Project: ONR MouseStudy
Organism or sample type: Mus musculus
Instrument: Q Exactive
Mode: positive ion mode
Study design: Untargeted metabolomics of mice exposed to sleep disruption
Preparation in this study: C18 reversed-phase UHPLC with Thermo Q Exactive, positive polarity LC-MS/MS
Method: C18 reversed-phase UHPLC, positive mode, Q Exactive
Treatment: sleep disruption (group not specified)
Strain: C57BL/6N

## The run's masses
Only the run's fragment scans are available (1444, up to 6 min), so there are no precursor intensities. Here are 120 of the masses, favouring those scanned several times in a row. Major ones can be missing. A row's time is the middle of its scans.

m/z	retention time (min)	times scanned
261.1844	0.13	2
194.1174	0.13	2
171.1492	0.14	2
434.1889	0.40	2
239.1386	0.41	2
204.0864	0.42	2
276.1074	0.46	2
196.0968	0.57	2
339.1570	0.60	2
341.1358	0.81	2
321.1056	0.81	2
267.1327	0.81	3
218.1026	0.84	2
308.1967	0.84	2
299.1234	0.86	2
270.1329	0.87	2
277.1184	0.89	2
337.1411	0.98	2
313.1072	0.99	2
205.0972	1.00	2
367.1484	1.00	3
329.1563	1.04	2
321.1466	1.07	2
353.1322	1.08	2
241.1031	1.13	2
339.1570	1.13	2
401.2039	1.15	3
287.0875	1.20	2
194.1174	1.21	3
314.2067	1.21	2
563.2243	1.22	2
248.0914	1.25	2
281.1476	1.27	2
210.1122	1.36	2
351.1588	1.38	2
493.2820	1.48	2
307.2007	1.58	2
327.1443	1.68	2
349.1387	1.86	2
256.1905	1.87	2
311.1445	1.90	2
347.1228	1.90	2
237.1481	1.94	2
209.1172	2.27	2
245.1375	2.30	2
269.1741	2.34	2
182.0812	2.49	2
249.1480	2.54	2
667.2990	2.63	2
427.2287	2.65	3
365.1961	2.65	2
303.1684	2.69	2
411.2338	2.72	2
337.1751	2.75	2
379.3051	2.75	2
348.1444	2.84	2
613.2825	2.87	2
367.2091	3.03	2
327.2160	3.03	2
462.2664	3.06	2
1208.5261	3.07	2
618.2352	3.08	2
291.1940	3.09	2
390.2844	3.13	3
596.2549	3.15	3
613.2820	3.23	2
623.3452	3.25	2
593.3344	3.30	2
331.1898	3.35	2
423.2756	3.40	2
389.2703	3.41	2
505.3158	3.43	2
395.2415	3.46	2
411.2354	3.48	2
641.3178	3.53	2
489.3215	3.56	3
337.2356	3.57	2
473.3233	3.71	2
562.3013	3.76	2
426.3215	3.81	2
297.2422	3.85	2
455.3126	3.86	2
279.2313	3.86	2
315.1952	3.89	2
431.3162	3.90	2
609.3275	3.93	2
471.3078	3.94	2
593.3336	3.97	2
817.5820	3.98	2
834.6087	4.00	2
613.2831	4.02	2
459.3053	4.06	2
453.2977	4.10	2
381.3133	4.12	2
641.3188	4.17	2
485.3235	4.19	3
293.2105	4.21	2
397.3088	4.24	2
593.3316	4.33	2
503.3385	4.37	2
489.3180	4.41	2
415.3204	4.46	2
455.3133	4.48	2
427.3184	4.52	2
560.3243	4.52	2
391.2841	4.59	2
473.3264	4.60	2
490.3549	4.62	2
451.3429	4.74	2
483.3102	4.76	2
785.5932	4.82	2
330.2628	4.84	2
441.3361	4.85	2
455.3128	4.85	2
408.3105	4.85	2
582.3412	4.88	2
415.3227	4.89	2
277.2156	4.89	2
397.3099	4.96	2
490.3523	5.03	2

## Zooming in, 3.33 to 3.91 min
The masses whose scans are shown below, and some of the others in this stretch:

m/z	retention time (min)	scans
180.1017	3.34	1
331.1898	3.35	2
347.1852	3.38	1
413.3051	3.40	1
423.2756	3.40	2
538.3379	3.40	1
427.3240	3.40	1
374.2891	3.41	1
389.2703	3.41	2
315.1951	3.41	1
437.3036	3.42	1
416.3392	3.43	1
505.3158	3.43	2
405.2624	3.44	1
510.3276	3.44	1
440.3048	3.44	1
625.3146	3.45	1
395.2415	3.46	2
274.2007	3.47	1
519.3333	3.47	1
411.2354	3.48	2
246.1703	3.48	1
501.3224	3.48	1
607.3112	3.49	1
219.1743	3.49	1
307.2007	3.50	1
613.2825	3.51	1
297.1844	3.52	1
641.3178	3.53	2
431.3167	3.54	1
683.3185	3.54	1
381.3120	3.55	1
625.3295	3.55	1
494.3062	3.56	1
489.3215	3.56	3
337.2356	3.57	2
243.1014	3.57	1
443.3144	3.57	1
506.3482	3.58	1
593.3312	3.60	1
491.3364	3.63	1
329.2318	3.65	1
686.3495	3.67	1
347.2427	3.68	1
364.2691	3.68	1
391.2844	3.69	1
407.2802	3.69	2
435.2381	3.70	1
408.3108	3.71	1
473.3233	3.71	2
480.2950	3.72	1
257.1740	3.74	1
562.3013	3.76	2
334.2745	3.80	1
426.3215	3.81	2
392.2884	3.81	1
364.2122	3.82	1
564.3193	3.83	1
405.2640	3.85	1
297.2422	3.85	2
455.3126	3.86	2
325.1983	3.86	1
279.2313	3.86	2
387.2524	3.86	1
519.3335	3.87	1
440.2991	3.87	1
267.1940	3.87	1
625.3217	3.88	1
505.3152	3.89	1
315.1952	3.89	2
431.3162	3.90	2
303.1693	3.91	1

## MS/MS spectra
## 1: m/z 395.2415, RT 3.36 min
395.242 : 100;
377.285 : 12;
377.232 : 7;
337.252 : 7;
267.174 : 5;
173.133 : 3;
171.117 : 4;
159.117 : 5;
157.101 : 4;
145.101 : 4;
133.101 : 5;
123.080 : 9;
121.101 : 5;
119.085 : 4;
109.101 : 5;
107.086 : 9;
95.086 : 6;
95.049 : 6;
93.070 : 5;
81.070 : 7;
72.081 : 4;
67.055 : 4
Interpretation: Neutral losses: H2O to 377.232. By mass alone: 159.117 C12H15+, 109.101 C8H13+, 107.086 C8H11+, 95.086 C7H11+, 81.070 C6H9+. No confident formula. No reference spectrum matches.

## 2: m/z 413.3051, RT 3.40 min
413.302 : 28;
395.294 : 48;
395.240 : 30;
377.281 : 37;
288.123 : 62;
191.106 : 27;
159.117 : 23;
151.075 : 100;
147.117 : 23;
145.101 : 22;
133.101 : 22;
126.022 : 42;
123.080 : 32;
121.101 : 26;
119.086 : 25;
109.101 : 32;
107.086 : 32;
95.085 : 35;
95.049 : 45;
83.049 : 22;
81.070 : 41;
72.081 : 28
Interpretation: Neutral losses: H2O to 395.294. By mass alone: 109.101 C8H13+, 107.086 C8H11+, 95.085 C7H11+, 81.070 C6H9+, 72.081 C4H10N+. No confident formula. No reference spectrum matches.

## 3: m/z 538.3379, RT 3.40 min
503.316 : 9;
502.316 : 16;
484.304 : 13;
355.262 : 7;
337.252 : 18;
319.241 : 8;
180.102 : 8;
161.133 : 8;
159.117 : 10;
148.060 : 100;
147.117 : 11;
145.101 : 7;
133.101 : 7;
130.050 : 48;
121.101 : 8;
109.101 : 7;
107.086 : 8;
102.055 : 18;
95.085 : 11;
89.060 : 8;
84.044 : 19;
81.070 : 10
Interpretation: Ion C29H48NO8+, likely [M+H]+ of C29H47NO8; structure open. Estimated probability 0.94. Likely class: Steroids and steroid derivatives.

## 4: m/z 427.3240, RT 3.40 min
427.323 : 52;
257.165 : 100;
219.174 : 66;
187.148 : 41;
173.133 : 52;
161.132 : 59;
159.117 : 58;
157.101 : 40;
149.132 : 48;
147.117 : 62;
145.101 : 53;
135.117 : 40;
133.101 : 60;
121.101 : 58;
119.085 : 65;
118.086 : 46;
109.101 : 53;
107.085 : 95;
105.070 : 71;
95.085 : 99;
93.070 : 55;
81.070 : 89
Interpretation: By mass alone: 119.085 C9H11+, 107.085 C8H11+, 105.070 C8H9+, 95.085 C7H11+, 81.070 C6H9+. No confident formula. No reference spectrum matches.

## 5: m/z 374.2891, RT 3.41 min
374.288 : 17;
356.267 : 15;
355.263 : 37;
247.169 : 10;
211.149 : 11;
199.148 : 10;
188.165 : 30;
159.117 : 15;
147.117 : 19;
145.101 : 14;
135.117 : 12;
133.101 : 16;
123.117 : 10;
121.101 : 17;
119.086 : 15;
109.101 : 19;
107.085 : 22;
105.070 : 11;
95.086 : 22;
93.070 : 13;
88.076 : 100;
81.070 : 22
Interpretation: Tentative composition C20H40NO5+. This scan alone may not settle the call. Estimated probability 0.65.

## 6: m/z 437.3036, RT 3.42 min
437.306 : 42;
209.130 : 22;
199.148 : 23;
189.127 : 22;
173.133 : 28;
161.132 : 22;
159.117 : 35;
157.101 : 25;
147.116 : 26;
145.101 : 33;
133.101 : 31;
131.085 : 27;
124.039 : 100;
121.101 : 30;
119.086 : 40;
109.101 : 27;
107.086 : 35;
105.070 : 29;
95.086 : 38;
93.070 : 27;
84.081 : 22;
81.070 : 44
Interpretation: By mass alone: 159.117 C12H15+, 119.086 C9H11+, 107.086 C8H11+, 95.086 C7H11+, 81.070 C6H9+. No confident formula. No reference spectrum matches.

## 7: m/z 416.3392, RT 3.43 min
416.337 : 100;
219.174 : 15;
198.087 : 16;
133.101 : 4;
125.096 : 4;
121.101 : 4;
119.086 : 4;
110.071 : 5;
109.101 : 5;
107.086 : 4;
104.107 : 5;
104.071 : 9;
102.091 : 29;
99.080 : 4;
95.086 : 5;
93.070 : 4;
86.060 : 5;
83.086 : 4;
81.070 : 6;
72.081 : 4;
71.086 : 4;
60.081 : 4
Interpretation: By mass alone: 109.101 C8H13+, 104.071 C4H10NO2+, 95.086 C7H11+, 86.060 C4H8NO+, 81.070 C6H9+. Ranked ion formulas (unconfirmed): C23H46NO5+, score 0.43. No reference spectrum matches.

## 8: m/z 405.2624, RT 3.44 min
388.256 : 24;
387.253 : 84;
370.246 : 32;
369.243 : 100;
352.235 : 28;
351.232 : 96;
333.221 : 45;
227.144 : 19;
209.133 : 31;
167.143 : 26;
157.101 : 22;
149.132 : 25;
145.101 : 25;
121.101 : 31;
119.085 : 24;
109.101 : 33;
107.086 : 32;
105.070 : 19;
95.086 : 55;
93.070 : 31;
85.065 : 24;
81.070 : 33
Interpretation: Neutral losses: H2O to 387.253, 2 H2O to 369.243, 3 H2O to 351.232. Ion C24H37O5+, likely [M+H]+ of C24H36O5; structure open. Estimated probability 0.84.
Ranked candidates for C24H36O5 [M+H]+: 6,7-diketolithocholic acid, CC(CCC(=O)O)C1CCC2C3C(=O)C(=O)C4CC(O)CCC4(C)C3CCC12C (0.05); 3alpha,12alpha-Dihydroxy-6-oxo-5beta-chol-7-en-24-oic Acid, CC(CCC(=O)O)C1CCC2C3=CC(=O)C4CC(O)CCC4(C)C3CC(O)C21C (0.04); 2beta,3beta-Dihydroxy-6-oxo-5alpha-chol-7-en-24-oic acid, CC(CCC(=O)O)C1CCC2C3=CC(=O)C4CC(O)C(O)CC4(C)C3CCC21C (0.03); not listed (0.88)

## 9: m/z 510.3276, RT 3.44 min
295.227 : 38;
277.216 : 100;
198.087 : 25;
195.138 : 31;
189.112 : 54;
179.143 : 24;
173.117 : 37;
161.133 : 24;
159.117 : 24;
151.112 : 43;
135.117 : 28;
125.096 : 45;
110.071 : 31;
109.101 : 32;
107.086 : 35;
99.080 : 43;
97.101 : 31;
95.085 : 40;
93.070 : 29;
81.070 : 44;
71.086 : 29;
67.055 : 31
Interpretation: By mass alone: 109.101 C8H13+, 107.086 C8H11+, 97.101 C7H13+, 95.085 C7H11+, 81.070 C6H9+. Ranked ion formulas (unconfirmed): C24H48NO10+, score 0.21; C28H48NO5S+, score 0.10. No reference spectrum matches.

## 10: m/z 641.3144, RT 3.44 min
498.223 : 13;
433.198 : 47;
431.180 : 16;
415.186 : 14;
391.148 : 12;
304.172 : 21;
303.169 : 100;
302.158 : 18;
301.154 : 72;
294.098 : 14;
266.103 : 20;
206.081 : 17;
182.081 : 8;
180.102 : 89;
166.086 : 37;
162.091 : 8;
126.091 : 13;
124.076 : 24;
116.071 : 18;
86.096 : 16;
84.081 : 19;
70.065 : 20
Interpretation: By mass alone: 116.071 C5H10NO2+, 86.096 C5H12N+, 84.081 C5H10N+, 70.065 C4H8N+. No confident formula. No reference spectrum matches.

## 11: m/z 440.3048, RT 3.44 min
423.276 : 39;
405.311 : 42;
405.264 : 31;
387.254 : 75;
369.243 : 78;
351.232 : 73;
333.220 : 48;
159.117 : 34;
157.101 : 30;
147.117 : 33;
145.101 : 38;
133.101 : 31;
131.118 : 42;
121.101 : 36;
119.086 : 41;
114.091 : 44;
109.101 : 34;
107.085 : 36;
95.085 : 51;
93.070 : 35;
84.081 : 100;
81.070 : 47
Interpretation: Neutral losses: NH3 to 423.276. By mass alone: 145.101 C11H13+, 119.086 C9H11+, 95.085 C7H11+, 84.081 C5H10N+, 81.070 C6H9+. No confident formula. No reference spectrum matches.

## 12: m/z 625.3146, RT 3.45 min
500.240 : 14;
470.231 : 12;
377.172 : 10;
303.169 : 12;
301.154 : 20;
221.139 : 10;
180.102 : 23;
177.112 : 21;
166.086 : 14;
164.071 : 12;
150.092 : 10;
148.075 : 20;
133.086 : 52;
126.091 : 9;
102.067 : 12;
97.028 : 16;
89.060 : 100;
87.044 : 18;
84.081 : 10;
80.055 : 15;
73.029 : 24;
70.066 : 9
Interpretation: By mass alone: 150.092 C9H12NO+, 89.060 C4H9O2+, 87.044 C4H7O2+, 84.081 C5H10N+, 73.029 C3H5O2+. No confident formula. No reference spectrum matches.

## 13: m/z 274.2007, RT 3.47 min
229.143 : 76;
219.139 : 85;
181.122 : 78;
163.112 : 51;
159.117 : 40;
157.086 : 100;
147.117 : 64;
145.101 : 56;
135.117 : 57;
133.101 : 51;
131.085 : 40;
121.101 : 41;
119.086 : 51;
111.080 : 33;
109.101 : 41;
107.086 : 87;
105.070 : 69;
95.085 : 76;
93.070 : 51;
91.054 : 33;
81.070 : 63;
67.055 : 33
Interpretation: Neutral losses: C2H7N to 229.143. Ion C14H28NO4+, likely [M+NH4]+ of C14H24O4; structure open. Estimated probability 0.77.

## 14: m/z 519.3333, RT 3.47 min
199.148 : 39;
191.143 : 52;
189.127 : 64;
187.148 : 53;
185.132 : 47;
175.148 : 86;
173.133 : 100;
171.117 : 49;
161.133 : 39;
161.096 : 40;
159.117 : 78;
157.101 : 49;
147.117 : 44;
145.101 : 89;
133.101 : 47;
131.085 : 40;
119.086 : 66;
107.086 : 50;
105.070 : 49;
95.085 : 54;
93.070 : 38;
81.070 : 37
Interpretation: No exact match. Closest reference: Platicodigenin, CC1(C)CCC2(C(=O)O)C(O)CC3(C)C(=CCC4C5(C)CC(O)C(O)C(CO)(CO)C5CCC43C)C2C1 ([M+H]+ 521.3473), shifted by -2.0157 (-H2). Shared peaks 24, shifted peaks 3. So [M+H]+ of C30H46O7. The scaffold is a hypothesis.

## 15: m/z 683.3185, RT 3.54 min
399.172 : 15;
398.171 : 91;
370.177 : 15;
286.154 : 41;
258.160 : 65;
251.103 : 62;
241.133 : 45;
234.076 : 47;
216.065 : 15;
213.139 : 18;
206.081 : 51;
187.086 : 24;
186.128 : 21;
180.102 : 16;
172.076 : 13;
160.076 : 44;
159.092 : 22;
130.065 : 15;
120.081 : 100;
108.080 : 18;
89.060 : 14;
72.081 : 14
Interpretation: Tentative composition C34H47N6O7S+. Estimated probability 0.51.

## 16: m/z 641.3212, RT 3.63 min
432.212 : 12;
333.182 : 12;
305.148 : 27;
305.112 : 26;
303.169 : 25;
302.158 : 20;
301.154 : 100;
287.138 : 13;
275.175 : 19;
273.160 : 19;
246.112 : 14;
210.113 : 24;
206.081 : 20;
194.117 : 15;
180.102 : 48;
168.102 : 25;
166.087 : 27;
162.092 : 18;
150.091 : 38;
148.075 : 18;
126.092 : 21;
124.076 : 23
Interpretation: No confident formula. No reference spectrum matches.

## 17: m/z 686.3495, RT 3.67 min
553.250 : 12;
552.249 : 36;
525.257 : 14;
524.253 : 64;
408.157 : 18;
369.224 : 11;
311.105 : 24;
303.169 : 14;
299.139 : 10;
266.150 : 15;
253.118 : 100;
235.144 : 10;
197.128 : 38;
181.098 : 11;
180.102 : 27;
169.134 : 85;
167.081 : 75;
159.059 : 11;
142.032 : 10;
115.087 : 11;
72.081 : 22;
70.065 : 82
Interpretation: By mass alone: 115.087 C5H11N2O+, 72.081 C4H10N+, 70.065 C4H8N+. No confident formula. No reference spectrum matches.

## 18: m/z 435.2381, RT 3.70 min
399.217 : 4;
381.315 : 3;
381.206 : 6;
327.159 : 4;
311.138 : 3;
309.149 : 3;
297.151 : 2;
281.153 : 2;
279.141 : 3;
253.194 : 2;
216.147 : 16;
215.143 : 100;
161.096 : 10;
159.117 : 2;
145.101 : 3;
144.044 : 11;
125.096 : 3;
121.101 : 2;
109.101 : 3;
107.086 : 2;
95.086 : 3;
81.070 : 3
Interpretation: Tentative composition C24H35O7+. Estimated probability 0.53.

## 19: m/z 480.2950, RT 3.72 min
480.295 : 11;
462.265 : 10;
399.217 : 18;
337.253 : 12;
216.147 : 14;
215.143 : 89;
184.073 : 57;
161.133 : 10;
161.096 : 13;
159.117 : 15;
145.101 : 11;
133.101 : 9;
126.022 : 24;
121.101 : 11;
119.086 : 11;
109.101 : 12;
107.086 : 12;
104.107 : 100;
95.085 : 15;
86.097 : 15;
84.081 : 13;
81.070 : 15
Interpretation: By mass alone: 159.117 C12H15+, 104.107 C5H14NO+, 95.085 C7H11+, 86.097 C5H12N+, 81.070 C6H9+. Ranked ion formulas (unconfirmed): C26H42NO7+, score 0.49. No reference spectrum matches.

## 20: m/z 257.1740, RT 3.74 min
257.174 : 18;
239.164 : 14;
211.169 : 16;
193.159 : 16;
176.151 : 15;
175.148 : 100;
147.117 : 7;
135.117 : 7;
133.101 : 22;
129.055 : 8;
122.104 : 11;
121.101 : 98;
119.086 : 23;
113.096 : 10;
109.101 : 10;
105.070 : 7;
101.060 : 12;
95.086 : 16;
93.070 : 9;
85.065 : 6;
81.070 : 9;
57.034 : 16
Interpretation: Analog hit: Dodecanedioic acid | O=C(O)CCCCCCCCCCC(=O)O | [M+H]+ | delta +26.0157 | +C2H2. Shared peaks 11, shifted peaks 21. That gives C14H24O4 ([M+H]+). The formula is firmer than the structure.

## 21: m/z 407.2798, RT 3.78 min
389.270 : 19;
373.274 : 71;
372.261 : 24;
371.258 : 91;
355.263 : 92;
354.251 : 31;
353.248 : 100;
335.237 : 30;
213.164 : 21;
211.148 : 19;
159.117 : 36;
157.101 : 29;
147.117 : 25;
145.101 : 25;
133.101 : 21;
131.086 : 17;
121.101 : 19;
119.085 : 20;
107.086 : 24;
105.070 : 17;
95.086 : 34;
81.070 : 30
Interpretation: [M+H]+ of C24H38O5; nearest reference CC(CCC(=O)O)C1CCC2C3C(=O)C(O)C4CC(O)CCC4(C)C3CCC12C, or a close isomer.

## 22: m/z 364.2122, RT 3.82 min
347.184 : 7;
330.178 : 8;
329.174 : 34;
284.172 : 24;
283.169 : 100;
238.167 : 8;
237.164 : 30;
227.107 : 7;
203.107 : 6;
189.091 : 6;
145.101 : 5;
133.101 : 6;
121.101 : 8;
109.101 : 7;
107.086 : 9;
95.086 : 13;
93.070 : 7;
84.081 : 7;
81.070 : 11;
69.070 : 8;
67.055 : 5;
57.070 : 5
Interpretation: Ion C20H30NO5+, likely [M+NH4]+ of C20H26O5; structure open. Estimated probability 0.94.
Ranked candidates for C20H26O5 [M+NH4]+: CC(C(=O)O)c1ccc2c(c1)C(O)CC1C(C)(C(=O)O)CCCC21C (in silico) (0.08); CC(CO)c1ccc2c(c1)C(=O)CC1C(C)(C(=O)O)CCC(O)C21C (0.05); not listed (0.87)

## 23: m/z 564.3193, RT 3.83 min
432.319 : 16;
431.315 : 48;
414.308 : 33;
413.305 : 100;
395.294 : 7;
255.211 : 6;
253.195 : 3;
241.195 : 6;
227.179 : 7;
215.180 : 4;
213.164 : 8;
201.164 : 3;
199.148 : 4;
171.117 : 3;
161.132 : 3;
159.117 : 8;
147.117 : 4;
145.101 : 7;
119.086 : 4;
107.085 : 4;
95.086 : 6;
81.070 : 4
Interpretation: Ion C27H50NO9S+, likely [M+NH4]+ of C27H46O9S; structure open. Estimated probability 0.98. Likely class: Steroids and steroid derivatives.

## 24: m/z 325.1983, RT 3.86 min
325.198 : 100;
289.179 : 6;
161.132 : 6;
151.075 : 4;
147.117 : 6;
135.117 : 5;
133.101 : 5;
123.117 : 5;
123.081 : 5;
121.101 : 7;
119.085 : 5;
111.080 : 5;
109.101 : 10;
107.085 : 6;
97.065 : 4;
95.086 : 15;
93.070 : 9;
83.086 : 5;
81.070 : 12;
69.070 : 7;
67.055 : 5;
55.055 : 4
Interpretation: Composition C18H29O5+; not identified further. Estimated probability 0.98.

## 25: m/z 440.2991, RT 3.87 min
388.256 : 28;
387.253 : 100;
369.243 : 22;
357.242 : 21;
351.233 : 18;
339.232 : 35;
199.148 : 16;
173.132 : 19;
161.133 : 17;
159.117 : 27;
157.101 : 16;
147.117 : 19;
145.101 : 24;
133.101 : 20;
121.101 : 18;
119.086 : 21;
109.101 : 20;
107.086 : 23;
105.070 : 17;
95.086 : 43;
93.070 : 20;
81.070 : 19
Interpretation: Tentative composition C24H42NO6+. Estimated probability 0.53.

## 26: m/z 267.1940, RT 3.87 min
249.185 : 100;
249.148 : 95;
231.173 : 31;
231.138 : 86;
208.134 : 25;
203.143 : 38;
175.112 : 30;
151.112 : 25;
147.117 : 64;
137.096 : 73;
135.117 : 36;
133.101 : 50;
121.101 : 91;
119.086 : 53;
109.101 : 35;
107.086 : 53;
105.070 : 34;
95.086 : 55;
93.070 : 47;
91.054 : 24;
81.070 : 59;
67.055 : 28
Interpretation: Composition C16H27O3+; not identified further. Estimated probability 1.00.

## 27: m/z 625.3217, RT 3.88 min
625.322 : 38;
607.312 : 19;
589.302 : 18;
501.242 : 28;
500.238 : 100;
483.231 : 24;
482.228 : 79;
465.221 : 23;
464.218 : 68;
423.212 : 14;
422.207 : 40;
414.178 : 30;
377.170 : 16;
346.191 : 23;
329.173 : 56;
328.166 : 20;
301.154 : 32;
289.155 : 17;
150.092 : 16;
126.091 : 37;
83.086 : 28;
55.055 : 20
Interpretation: Ion C33H45N4O8+, likely [M+H]+ of C33H44N4O8; structure open. Estimated probability 0.98. Likely class: Tetrapyrroles and derivatives.

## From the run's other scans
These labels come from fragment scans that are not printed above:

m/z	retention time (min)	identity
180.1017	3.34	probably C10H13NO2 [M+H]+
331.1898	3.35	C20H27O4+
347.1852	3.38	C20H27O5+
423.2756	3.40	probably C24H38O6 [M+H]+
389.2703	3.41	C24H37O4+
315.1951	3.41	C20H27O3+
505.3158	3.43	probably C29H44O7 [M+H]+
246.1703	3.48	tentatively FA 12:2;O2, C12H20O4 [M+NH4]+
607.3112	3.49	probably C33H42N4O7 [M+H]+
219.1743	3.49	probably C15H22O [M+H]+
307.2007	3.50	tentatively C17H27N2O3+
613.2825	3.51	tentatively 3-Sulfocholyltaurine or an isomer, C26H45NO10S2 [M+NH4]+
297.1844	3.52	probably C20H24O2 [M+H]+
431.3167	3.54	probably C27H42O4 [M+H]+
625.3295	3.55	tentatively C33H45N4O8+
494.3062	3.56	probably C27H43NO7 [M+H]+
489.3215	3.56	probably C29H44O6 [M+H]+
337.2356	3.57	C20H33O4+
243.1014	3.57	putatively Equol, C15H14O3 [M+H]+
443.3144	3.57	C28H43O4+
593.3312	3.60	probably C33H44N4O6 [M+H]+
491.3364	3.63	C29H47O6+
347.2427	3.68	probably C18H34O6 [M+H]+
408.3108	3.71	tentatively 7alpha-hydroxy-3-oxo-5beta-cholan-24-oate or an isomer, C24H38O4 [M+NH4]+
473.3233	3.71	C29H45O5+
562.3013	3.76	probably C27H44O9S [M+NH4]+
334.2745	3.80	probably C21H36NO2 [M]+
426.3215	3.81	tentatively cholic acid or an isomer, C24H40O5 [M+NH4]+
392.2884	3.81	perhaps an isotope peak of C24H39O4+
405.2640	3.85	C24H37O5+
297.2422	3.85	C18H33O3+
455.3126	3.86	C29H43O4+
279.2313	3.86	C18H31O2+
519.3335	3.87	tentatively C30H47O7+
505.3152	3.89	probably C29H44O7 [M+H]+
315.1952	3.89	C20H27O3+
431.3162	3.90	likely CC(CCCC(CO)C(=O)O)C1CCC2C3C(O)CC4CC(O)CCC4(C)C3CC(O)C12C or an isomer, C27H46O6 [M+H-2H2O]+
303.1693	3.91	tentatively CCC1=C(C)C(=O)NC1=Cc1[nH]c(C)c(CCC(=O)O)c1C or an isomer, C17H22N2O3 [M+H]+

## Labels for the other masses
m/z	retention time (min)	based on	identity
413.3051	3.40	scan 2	unlabelled
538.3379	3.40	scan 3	probably C29H47NO8 [M+H]+
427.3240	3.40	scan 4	unlabelled
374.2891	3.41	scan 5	tentatively C20H40NO5+
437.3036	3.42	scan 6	unlabelled
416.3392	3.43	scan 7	unlabelled
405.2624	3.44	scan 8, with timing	probably [M+H-H2O]+ of the molecule that gives 423.2756 (C24H38O6)
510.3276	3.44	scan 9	unlabelled
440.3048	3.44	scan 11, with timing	probably [M+NH4]+ of the molecule that gives 423.2756 (C24H38O6)
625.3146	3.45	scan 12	unlabelled
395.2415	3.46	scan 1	unlabelled
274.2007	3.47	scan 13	probably C14H24O4 [M+NH4]+
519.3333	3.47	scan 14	probably C30H46O7 [M+H]+
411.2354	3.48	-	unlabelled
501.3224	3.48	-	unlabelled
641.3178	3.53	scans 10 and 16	unlabelled
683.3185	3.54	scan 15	tentatively C34H47N6O7S+
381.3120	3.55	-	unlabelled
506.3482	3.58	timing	probably [M+NH4]+ of the molecule that gives 489.3215 (C29H44O6)
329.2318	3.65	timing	probably [M+H-H2O]+ of the molecule that gives 347.2427 (C18H34O6)
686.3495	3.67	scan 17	unlabelled
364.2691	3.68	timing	probably [M+NH4]+ of the molecule that gives 347.2427 (C18H34O6)
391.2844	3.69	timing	probably [M+H]+ of the molecule that gives 408.3108 (tentatively 7alpha-hydroxy-3-oxo-5beta-cholan-24-oate or an isomer)
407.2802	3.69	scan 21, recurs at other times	tentatively CC(CCC(=O)O)C1CCC2C3C(=O)C(O)C4CC(O)CCC4(C)C3CCC12C or an isomer, C24H38O5 [M+H]+ (perhaps background, or a peak's tail)
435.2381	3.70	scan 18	tentatively C24H35O7+
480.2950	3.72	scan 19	unlabelled
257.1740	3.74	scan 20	probably C14H24O4 [M+H]+
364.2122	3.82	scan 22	probably C20H26O5 [M+NH4]+
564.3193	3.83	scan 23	probably C27H46O9S [M+NH4]+
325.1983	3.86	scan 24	C18H29O5+
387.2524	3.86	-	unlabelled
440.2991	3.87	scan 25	tentatively C24H42NO6+
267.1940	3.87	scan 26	C16H27O3+
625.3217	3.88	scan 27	probably C33H44N4O8 [M+H]+

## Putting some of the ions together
- At 3.40 min, 3 masses probably come from one molecule, C24H38O6: 423.2756 [M+H]+, 440.3048 [M+NH4]+ and 405.2624 [M+H-H2O]+.
- At 3.56 min, 2 masses probably come from one molecule, C29H44O6: 489.3215 [M+H]+ and 506.3482 [M+NH4]+.
- At 3.68 min, 3 masses probably come from one molecule, C18H34O6: 347.2427 [M+H]+, 364.2691 [M+NH4]+ and 329.2318 [M+H-H2O]+.
- At 3.71 min, 2 masses probably come from one molecule, tentatively 7alpha-hydroxy-3-oxo-5beta-cholan-24-oate or an isomer (C24H38O4): 408.3108 [M+NH4]+ and 391.2844 [M+H]+.